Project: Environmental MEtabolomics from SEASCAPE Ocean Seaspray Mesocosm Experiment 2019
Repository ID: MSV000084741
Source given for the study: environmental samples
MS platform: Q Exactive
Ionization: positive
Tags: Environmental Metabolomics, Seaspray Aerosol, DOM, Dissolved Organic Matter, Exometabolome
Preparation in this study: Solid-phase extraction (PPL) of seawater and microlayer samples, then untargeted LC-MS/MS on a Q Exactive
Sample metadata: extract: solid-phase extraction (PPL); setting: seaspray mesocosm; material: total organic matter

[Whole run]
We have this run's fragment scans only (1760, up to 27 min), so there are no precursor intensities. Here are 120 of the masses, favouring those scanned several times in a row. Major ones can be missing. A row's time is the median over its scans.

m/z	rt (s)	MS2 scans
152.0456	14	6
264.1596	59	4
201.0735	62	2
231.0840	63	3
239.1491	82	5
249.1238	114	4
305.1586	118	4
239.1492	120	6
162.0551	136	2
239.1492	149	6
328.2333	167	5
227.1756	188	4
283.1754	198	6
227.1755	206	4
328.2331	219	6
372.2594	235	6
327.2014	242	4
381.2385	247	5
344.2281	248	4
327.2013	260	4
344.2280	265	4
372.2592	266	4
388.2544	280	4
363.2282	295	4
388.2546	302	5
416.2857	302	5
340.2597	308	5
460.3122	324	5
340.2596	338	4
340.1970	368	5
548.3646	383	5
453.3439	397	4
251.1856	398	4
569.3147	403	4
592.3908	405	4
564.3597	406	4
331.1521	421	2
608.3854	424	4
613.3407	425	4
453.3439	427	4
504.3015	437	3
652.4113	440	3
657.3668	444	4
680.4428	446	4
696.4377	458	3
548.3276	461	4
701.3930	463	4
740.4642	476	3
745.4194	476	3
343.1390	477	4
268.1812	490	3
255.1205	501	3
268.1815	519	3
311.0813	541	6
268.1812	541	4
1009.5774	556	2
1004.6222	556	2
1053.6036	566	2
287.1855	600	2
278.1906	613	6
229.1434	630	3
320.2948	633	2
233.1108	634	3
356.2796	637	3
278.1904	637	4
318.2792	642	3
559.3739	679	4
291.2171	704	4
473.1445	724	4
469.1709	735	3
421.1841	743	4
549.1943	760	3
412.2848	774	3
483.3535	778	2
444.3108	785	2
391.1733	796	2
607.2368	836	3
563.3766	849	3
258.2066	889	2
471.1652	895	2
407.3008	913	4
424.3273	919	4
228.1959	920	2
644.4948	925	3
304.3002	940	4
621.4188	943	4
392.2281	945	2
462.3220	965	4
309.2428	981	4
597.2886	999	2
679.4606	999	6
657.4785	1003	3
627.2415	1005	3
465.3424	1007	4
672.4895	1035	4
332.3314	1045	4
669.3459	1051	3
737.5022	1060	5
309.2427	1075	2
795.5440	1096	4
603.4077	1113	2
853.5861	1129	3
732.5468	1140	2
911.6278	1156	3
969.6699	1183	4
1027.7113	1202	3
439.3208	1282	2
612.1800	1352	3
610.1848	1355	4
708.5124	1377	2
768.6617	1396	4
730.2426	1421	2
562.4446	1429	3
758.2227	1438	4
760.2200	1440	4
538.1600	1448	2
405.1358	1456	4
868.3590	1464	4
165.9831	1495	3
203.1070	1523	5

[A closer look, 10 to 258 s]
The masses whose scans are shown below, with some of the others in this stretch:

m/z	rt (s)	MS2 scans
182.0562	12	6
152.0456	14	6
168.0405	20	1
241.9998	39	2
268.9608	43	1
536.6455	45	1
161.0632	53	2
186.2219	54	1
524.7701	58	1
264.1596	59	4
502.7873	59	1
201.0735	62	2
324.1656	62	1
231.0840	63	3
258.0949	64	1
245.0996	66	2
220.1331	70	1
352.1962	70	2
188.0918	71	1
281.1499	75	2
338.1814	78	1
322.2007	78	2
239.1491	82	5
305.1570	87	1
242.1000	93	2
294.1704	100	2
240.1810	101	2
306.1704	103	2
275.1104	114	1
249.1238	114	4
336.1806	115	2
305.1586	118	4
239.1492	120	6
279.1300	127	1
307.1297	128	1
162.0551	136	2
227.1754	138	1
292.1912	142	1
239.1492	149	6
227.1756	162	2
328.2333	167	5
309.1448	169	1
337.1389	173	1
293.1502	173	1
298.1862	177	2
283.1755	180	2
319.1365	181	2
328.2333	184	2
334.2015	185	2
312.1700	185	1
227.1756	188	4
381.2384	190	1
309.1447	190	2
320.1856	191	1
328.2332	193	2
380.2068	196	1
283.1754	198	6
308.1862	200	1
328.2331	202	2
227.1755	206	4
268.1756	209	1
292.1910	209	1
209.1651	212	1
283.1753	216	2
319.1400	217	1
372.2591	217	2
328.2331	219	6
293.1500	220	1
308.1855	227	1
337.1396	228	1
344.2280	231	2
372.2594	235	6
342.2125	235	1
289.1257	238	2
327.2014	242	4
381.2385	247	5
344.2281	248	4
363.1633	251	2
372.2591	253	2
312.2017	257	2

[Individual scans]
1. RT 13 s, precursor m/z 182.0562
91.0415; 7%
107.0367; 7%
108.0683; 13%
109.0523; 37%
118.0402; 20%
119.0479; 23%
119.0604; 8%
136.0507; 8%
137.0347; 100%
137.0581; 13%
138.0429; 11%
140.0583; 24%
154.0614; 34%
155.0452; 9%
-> C7H8N3O3+; most likely C7H7N3O3 as [M+H]+. No structure assigned.
Assigned peaks: 155.0452 C6H7N2O3+ (loss of HCN) | 154.0614 C6H8N3O2+ (loss of CO) | 140.0583 C6H8N2O2+• | 138.0429 C6H6N2O2+• | 137.0581 C6H7N3O+• | 137.0347 C6H5N2O2+ (loss of CH3NO) | 136.0507 C6H6N3O+ (loss of CH2O2) | 119.0479 C6H5N3+• | 118.0402 C6H4N3+ (loss of CH2O2 + H2O) | 109.0523 C6H7NO+• | 108.0683 C6H8N2+•
Structure candidates for C7H7N3O3 [M+H]+, most likely first: N-(4-nitroanilino)formamide, O=CNNc1ccc([N+](=O)[O-])cc1 5% | N-(2-nitroanilino)formamide, O=CNNc1ccccc1[N+](=O)[O-] 5% | not listed 90%

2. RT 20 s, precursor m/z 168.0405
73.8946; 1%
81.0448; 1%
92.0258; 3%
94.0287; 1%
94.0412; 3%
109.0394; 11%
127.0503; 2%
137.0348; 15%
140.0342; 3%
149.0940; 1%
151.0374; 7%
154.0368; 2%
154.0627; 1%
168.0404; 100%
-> Formula C6H5N3O3 ([M+H]+), rings plus double bonds: 6. No structure assigned.
Assigned peaks: 168.0404 C6H6N3O3+ (precursor) | 151.0374 C6H5N3O2+• | 109.0394 C5H5N2O+ (loss of CHNO2) | 94.0287 C5H4NO+ (loss of CH2N2O2) | 81.0448 C4H5N2+ (loss of C2HNO3)

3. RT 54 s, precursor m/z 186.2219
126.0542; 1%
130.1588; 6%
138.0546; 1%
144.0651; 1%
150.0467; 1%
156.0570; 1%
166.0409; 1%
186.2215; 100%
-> Ion formula C12H28N+; adduct and structure open.
Assigned peaks: 186.2215 C12H28N+ (precursor) | 130.1588 C8H20N+ (loss of C4H8)

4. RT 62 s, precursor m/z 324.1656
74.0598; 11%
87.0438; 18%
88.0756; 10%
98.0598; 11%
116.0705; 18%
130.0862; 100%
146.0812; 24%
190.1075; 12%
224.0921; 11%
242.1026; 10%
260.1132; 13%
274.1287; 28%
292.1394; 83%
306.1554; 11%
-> Ion formula C13H26NO8+; adduct and structure open. Class: Organooxygen compounds.
Assigned peaks: 306.1554 C13H24NO7+ (loss of H2O) | 292.1394 C12H22NO7+ (loss of CH4O) | 274.1287 C12H20NO6+ | 260.1132 C11H18NO6+ | 242.1026 C11H16NO5+ | 224.0921 C11H14NO4+ | 190.1075 C8H16NO4+ | 146.0812 C6H12NO3+ | 130.0862 C6H12NO2+ | 116.0705 C5H10NO2+ | 98.0598 C5H8NO+ | 88.0756 C4H10NO+ | 87.0438 C4H7O2+ | 74.0598 C3H8NO+

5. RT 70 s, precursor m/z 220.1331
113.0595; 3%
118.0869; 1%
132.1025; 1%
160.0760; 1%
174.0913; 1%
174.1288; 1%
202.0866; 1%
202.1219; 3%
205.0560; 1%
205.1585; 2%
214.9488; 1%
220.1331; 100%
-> Ion formula C13H18NO2+; adduct and structure open.
Assigned peaks: 220.1331 C13H18NO2+ (precursor) | 202.1219 C13H16NO+ (loss of H2O) | 174.0913 C11H12NO+ (loss of C2H6O) | 160.0760 C10H10NO+ (loss of C3H8O) | 132.1025 C6H14NO2+ (loss of C7H4) | 118.0869 C5H12NO2+ | 113.0595 C6H9O2+

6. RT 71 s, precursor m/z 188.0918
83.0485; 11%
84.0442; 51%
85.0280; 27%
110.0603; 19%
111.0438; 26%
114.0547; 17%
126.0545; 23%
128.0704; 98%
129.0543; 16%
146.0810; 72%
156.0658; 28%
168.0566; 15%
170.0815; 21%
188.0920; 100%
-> Ion formula C8H14NO4+; adduct and structure open.
Assigned peaks: 188.0920 C8H14NO4+ (precursor) | 170.0815 C8H12NO3+ (loss of H2O) | 156.0658 C7H10NO3+ (loss of CH4O) | 146.0810 C6H12NO3+ (loss of C2H2O) | 129.0543 C6H9O3+ (loss of C2H5NO) | 128.0704 C6H10NO2+ (loss of C2H4O2) | 126.0545 C6H8NO2+ (loss of C2H6O2) | 114.0547 C5H8NO2+ (loss of C3H6O2) | 111.0438 C6H7O2+ (loss of C2H7NO2) | 110.0603 C6H8NO+ (loss of C2H6O3) | 85.0280 C4H5O2+ | 84.0442 C4H6NO+ | 83.0485 C5H7O+

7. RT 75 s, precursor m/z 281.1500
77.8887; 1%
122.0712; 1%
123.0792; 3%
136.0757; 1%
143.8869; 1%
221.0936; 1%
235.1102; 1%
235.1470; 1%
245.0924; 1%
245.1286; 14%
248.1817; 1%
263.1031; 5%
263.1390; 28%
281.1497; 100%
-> Ion formula C14H21N2O4+; adduct and structure open.
Assigned peaks: 281.1497 C14H21N2O4+ (precursor) | 263.1390 C14H19N2O3+ (loss of H2O) | 245.1286 C14H17N2O2+ (loss of 2 H2O)

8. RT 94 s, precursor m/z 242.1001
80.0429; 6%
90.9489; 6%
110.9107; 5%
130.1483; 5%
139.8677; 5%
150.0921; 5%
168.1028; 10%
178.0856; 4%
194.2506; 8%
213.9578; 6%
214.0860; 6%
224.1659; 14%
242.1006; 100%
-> Tentative composition C9H17NNaO5+. Another ion of the same compound would help confirm this.

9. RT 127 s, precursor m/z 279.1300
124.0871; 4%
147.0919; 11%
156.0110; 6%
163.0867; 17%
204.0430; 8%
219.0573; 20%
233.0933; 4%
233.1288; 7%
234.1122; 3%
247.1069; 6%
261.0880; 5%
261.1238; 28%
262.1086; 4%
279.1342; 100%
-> No confident match or formula.

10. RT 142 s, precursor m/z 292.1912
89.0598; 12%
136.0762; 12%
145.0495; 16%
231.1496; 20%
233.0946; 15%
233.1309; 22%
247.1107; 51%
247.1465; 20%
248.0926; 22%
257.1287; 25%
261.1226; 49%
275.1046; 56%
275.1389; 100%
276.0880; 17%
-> Low-mass fragments fit 136.0762 C8H10NO+, 89.0598 C4H9O2+.

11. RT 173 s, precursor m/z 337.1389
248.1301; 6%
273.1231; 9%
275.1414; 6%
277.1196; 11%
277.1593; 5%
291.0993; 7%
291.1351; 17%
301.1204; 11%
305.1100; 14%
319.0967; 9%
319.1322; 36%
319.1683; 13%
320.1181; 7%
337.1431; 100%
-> Neutral losses: CH2O2 + H2O to 273.1231.

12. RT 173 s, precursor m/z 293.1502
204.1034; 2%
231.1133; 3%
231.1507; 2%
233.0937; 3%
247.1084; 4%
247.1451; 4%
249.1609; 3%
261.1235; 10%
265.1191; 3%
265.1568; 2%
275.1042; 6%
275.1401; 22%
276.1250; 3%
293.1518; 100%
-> Neutral losses: H2O to 275.1401, CH4O to 261.1235, CH2O2 to 247.1451, C2H6O to 247.1084.

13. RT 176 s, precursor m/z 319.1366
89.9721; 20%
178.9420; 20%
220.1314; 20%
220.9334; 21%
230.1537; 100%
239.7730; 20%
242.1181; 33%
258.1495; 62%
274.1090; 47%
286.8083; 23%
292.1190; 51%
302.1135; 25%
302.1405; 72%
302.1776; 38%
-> Unassigned.

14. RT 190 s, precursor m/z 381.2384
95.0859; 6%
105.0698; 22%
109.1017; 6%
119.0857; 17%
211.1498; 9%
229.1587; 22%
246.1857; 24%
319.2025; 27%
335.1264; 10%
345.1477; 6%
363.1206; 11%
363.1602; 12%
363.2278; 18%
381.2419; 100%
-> Neutral losses: H2O to 363.2278. Formula candidates: C20H33N2O5+ 0.93. Top candidate: [M+H]+ of C20H32N2O5. Assuming C20H33N2O5+: fragments: 363.2278 C20H31N2O4+, 319.2025 C18H27N2O3+, 246.1857 C16H24NO+, 229.1587 C16H21O+, 119.0857 C9H11+, 109.1017 C8H13+, 105.0698 C8H9+, 95.0859 C7H11+.

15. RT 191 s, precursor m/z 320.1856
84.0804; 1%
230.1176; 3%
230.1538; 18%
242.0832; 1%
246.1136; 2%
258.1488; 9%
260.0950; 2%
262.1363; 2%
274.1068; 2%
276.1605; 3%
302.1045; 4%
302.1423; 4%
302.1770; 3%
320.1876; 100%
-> Ion formula C18H26NO4+; adduct and structure open.
Assigned peaks: 320.1876 C18H26NO4+ (precursor) | 258.1488 C16H20NO2+ (loss of C2H6O2) | 230.1538 C15H20NO+ (loss of C3H6O3) | 230.1176 C14H16NO2+ (loss of C4H10O2) | 84.0804 C5H10N+

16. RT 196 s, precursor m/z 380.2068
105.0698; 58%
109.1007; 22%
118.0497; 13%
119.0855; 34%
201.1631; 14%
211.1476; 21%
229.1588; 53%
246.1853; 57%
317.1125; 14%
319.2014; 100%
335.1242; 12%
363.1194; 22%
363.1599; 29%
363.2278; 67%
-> Tentative composition C20H30NO6+.
Assigned peaks: 246.1853 C16H24NO+ | 229.1588 C16H21O+ | 211.1476 C16H19+ | 201.1631 C15H21+ | 119.0855 C9H11+ | 118.0497 C4H8NO3+ | 109.1007 C8H13+ | 105.0698 C8H9+
Structure candidates for C20H26O6 [M+NH4]+, most likely first: Enmein, C=C1C(=O)C23CC1CCC2C12COC(O)C1C(C)(C)C(O)CC2OC3=O 14% | not listed 86%

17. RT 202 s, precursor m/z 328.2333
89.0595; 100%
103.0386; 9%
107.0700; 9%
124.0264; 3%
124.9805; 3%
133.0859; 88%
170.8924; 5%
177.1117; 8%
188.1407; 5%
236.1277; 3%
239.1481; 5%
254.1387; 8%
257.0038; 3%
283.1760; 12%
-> C14H34NO7+; most likely C14H30O7 as [M+NH4]+. No structure assigned.
Assigned peaks: 283.1760 C12H27O7+ (loss of C2H7N) | 239.1481 C10H23O6+ (loss of C4H11NO) | 177.1117 C8H17O4+ | 133.0859 C6H13O3+ | 107.0700 C4H11O3+ | 103.0386 C4H7O3+ | 89.0595 C4H9O2+
Structure candidates for C14H30O7 [M+NH4]+, most likely first: CCOCCOCCOCCOCCOCCOCCO 48% | CCC(O)COCCOCCOCCOCCOCCO 3% | not listed 49%

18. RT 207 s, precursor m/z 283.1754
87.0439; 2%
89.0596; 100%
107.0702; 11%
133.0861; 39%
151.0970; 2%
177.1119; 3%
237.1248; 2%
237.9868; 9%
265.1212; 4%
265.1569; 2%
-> Level 3: C12H26O7 | [M+H]+ | Hexaethylene glycol or isomer | OCCOCCOCCOCCOCCOCCO.
Assigned peaks: 177.1119 C8H17O4+ | 151.0970 C6H15O4+ | 133.0861 C6H13O3+ | 89.0596 C4H9O2+ | 87.0439 C4H7O2+

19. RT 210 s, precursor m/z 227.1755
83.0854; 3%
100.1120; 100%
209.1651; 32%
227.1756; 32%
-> Ion formula C12H23N2O2+; adduct and structure open.
Assigned peaks: 227.1756 C12H23N2O2+ (precursor) | 209.1651 C12H21N2O+ (loss of H2O) | 100.1120 C6H14N+

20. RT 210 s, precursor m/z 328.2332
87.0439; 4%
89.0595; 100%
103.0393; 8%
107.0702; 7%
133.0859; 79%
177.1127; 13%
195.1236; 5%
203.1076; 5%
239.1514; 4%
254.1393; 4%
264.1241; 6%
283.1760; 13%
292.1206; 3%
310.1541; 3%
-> C14H34NO7+; most likely C14H30O7 as [M+NH4]+. No structure assigned. Class: Organooxygen compounds.
Assigned peaks: 283.1760 C12H27O7+ (loss of C2H7N) | 195.1236 C8H19O5+ | 177.1127 C8H17O4+ | 133.0859 C6H13O3+ | 107.0702 C4H11O3+ | 103.0393 C4H7O3+ | 89.0595 C4H9O2+ | 87.0439 C4H7O2+
Structure candidates for C14H30O7 [M+NH4]+, most likely first: CCOCCOCCOCCOCCOCCOCCO 48% | CCC(O)COCCOCCOCCOCCOCCO 3% | not listed 49%

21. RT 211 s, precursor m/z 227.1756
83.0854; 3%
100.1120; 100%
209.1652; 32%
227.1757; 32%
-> Ion formula C12H23N2O2+; adduct and structure open.
Assigned peaks: 227.1757 C12H23N2O2+ (precursor) | 209.1652 C12H21N2O+ (loss of H2O) | 100.1120 C6H14N+

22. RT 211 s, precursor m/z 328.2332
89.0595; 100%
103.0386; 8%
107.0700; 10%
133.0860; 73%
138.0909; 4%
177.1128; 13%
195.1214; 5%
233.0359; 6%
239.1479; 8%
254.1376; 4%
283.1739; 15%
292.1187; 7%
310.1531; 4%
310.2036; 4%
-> C14H34NO7+; most likely C14H30O7 as [M+NH4]+. No structure assigned. Class: Organooxygen compounds.
Assigned peaks: 177.1128 C8H17O4+ | 133.0860 C6H13O3+ | 107.0700 C4H11O3+ | 103.0386 C4H7O3+ | 89.0595 C4H9O2+
Structure candidates for C14H30O7 [M+NH4]+, most likely first: CCOCCOCCOCCOCCOCCOCCO 48% | CCC(O)COCCOCCOCCOCCOCCO 3% | not listed 49%

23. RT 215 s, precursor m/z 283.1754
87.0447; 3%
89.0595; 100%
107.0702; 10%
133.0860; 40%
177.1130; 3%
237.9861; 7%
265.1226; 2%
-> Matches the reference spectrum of Hexaethylene glycol. Formula C12H26O7, ion [M+H]+, structure OCCOCCOCCOCCOCCOCCO.
Assigned peaks: 177.1130 C8H17O4+ from *CCOCCOCCOCCO | 133.0860 C6H13O3+ from *CCOCCOCCO | 89.0595 C4H9O2+ from *CCOCCO | 87.0447 C4H7O2+

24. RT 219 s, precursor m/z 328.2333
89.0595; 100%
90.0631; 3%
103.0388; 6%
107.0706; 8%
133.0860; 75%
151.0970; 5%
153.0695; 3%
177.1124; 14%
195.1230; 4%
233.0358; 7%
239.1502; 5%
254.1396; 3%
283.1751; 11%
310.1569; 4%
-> C14H34NO7+; most likely C14H30O7 as [M+NH4]+. No structure assigned.
Assigned peaks: 283.1751 C12H27O7+ (loss of C2H7N) | 195.1230 C8H19O5+ | 177.1124 C8H17O4+ | 151.0970 C6H15O4+ | 133.0860 C6H13O3+ | 107.0706 C4H11O3+ | 103.0388 C4H7O3+ | 89.0595 C4H9O2+
Structure candidates for C14H30O7 [M+NH4]+, most likely first: CCOCCOCCOCCOCCOCCOCCO 48% | CCC(O)COCCOCCOCCOCCOCCO 3% | not listed 49%

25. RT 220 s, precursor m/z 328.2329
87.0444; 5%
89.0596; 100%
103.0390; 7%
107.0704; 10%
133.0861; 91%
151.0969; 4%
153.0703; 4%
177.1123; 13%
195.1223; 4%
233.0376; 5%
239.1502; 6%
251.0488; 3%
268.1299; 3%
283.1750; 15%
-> C14H34NO7+; most likely C14H30O7 as [M+NH4]+. No structure assigned.
Assigned peaks: 283.1750 C12H27O7+ (loss of C2H7N) | 195.1223 C8H19O5+ | 177.1123 C8H17O4+ | 151.0969 C6H15O4+ | 133.0861 C6H13O3+ | 107.0704 C4H11O3+ | 103.0390 C4H7O3+ | 89.0596 C4H9O2+ | 87.0444 C4H7O2+
Structure candidates for C14H30O7 [M+NH4]+, most likely first: CCOCCOCCOCCOCCOCCOCCO 48% | CCC(O)COCCOCCOCCOCCOCCO 3% | not listed 49%

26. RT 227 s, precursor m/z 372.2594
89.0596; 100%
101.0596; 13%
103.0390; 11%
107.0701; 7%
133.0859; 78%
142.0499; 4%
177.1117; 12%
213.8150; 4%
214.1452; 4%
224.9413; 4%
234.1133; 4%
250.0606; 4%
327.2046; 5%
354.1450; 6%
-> C16H38NO8+; most likely C16H34O8 as [M+NH4]+. No structure assigned.
Assigned peaks: 177.1117 C8H17O4+ | 133.0859 C6H13O3+ | 107.0701 C4H11O3+ | 103.0390 C4H7O3+ | 101.0596 C5H9O2+ | 89.0596 C4H9O2+

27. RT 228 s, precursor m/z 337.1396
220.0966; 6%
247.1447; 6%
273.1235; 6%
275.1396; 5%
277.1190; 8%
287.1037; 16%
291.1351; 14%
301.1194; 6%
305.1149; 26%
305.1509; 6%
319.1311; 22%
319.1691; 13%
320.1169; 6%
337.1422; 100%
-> Neutral losses: 2 H2O to 301.1194, CH2O2 to 291.1351, C2H4O2 to 277.1190, CH2O2 + H2O to 273.1235.

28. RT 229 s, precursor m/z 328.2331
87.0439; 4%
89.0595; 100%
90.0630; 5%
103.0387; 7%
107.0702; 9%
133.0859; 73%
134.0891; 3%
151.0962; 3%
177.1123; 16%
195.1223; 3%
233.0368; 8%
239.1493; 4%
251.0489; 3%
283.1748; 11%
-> C14H34NO7+; most likely C14H30O7 as [M+NH4]+. No structure assigned. Class: Organooxygen compounds.
Assigned peaks: 283.1748 C12H27O7+ (loss of C2H7N) | 177.1123 C8H17O4+ | 133.0859 C6H13O3+ | 107.0702 C4H11O3+ | 103.0387 C4H7O3+ | 89.0595 C4H9O2+
Structure candidates for C14H30O7 [M+NH4]+, most likely first: CCOCCOCCOCCOCCOCCOCCO 48% | CCC(O)COCCOCCOCCOCCOCCO 3% | not listed 49%

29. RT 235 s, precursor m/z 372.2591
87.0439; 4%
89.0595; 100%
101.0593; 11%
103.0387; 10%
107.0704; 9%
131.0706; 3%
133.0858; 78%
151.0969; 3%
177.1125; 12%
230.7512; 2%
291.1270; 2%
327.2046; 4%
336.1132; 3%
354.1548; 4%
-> C16H38NO8+; most likely C16H34O8 as [M+NH4]+. No structure assigned.
Assigned peaks: 177.1125 C8H17O4+ | 133.0858 C6H13O3+ | 107.0704 C4H11O3+ | 103.0387 C4H7O3+ | 101.0593 C5H9O2+ | 89.0595 C4H9O2+ | 87.0439 C4H7O2+

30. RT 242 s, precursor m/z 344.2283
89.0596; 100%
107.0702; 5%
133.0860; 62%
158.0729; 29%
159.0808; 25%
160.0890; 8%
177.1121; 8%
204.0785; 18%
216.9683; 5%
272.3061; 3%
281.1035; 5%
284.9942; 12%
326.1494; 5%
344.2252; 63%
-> C14H30O8, seen as [M+NH4]+; assigned to heptaethylene glycol, OCCOCCOCCOCCOCCOCCOCCO.
Assigned peaks: 344.2252 C14H34NO8+ (precursor) | 177.1121 C8H17O4+ from *CCOCCOCCOCCO | 159.0808 C11H11O+ | 158.0729 C11H10O+• | 133.0860 C6H13O3+ from *CCOCCOCCO | 107.0702 C4H11O3+ from *OCCOCCO | 89.0596 C4H9O2+ from *CCOCCO
Structure candidates for C14H30O8 [M+NH4]+, most likely first: heptaethylene glycol, OCCOCCOCCOCCOCCOCCOCCO 90% | not listed 10%

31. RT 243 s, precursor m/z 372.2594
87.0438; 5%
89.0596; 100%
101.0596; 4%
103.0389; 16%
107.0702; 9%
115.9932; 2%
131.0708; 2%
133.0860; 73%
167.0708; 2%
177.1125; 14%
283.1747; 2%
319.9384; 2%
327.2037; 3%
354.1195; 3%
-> C16H38NO8+; most likely C16H34O8 as [M+NH4]+. No structure assigned.
Assigned peaks: 177.1125 C8H17O4+ | 133.0860 C6H13O3+ | 107.0702 C4H11O3+ | 103.0389 C4H7O3+ | 89.0596 C4H9O2+ | 87.0438 C4H7O2+
Structure candidates for C16H34O8 [M+NH4]+, most likely first: CCOCCOCCOCCOCCOCCOCCOCCO 12% | not listed 88%

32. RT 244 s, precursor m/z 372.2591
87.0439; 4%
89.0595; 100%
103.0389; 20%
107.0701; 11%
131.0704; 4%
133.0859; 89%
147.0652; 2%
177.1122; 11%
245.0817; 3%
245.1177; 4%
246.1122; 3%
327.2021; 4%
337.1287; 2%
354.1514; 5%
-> C16H38NO8+; most likely C16H34O8 as [M+NH4]+. No structure assigned.
Assigned peaks: 177.1122 C8H17O4+ | 133.0859 C6H13O3+ | 131.0704 C6H11O3+ | 107.0701 C4H11O3+ | 103.0389 C4H7O3+ | 89.0595 C4H9O2+ | 87.0439 C4H7O2+
Structure candidates for C16H34O8 [M+NH4]+, most likely first: CCOCCOCCOCCOCCOCCOCCOCCO 12% | not listed 88%

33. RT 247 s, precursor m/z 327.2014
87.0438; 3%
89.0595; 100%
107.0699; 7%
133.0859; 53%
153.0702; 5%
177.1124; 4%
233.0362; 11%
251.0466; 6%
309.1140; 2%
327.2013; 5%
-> C14H30O8, seen as [M+H]+; assigned to heptaethylene glycol, OCCOCCOCCOCCOCCOCCOCCO. Class: Organooxygen compounds.
Assigned peaks: 327.2013 C14H31O8+ (precursor) | 153.0702 C12H9+ | 133.0859 C6H13O3+ from *CCOCCOCCO | 107.0699 C4H11O3+ from *OCCOCCO | 89.0595 C4H9O2+ from *CCOCCO
Structure candidates for C14H30O8 [M+H]+, most likely first: heptaethylene glycol, OCCOCCOCCOCCOCCOCCOCCO 92% | not listed 8%

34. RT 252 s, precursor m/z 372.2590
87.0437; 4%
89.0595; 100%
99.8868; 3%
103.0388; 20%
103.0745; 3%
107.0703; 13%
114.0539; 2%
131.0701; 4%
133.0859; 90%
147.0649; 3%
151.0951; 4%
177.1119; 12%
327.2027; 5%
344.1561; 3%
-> C16H38NO8+; most likely C16H34O8 as [M+NH4]+. No structure assigned.
Assigned peaks: 177.1119 C8H17O4+ | 133.0859 C6H13O3+ | 131.0701 C6H11O3+ | 107.0703 C4H11O3+ | 103.0388 C4H7O3+ | 89.0595 C4H9O2+ | 87.0437 C4H7O2+
Structure candidates for C16H34O8 [M+NH4]+, most likely first: CCOCCOCCOCCOCCOCCOCCOCCO 12% | not listed 88%

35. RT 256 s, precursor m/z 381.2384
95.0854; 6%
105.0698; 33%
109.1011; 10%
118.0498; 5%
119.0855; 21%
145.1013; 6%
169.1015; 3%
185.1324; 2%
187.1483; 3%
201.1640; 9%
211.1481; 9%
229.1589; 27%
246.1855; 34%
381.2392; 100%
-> Best formula C20H32N2O5 as [M+H]+; not identified further.
Assigned peaks: 381.2392 C20H33N2O5+ (precursor) | 246.1855 C16H24NO+ | 229.1589 C16H21O+ | 201.1640 C15H21+ | 187.1483 C14H19+ | 185.1324 C14H17+ | 169.1015 C13H13+ | 145.1013 C11H13+ | 119.0855 C9H11+ | 118.0498 C4H8NO3+ | 109.1011 C8H13+ | 105.0698 C8H9+ | 95.0854 C7H11+

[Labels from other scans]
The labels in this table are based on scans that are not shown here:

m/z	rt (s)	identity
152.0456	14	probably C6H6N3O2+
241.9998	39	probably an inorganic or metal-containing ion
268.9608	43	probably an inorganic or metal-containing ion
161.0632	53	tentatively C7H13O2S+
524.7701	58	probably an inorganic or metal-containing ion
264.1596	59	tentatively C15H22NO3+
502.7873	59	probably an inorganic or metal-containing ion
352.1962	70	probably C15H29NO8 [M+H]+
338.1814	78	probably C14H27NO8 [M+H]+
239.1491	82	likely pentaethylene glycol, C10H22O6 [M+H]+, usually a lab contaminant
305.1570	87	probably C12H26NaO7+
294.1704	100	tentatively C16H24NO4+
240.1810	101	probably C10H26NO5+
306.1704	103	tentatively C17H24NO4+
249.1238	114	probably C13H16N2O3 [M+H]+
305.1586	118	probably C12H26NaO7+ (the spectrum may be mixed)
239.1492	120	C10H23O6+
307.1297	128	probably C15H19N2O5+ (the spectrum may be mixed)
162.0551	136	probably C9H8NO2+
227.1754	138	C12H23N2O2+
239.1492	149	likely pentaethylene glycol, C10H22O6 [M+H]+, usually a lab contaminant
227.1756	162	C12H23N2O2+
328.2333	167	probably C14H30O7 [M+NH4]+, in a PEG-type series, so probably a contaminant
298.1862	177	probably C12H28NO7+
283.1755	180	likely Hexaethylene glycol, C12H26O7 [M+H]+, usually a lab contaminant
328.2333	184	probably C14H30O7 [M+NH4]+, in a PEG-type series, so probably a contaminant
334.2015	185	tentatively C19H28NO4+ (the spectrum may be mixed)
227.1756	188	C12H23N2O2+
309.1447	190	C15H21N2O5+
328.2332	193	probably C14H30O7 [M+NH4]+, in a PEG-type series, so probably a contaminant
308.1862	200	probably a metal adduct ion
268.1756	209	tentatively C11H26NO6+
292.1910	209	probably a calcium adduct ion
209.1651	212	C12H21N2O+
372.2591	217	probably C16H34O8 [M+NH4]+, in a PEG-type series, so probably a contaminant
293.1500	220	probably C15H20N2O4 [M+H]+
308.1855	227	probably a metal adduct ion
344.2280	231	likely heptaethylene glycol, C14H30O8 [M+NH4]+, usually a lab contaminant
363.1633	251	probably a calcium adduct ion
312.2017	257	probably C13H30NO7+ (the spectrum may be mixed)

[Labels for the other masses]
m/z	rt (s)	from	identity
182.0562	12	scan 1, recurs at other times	probably C7H7N3O3 [M+H]+ (perhaps background, or a peak's tail)
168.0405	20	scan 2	probably C6H5N3O3 [M+H]+
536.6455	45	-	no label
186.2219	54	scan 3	C12H28N+
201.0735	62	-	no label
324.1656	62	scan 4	C13H26NO8+
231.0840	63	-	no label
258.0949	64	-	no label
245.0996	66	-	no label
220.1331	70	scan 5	C13H18NO2+
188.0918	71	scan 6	C8H14NO4+
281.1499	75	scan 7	C14H21N2O4+
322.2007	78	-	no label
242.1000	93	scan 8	tentatively C9H17NNaO5+
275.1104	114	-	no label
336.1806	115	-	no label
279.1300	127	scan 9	no label
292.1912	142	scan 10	no label
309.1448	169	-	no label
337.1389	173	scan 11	no label
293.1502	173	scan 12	no label
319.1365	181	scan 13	no label
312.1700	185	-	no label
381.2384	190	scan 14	no label
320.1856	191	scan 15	C18H26NO4+
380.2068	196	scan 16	tentatively C20H30NO6+
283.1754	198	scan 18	tentatively Hexaethylene glycol or an isomer, C12H26O7 [M+H]+, usually a lab contaminant
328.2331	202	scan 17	probably C14H30O7 [M+NH4]+, in a PEG-type series, so probably a contaminant
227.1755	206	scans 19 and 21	C12H23N2O2+
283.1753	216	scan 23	putatively Hexaethylene glycol, C12H26O7 [M+H]+, usually a lab contaminant
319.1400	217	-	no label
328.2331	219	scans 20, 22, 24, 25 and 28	probably C14H30O7 [M+NH4]+, in a PEG-type series, so probably a contaminant
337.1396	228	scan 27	no label
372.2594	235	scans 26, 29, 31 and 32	probably C16H34O8 [M+NH4]+, in a PEG-type series, so probably a contaminant
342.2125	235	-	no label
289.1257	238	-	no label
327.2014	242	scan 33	heptaethylene glycol, C14H30O8 [M+H]+, usually a lab contaminant
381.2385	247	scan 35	probably C20H32N2O5 [M+H]+
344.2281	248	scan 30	heptaethylene glycol, C14H30O8 [M+NH4]+, usually a lab contaminant
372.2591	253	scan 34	probably C16H34O8 [M+NH4]+, in a PEG-type series, so probably a contaminant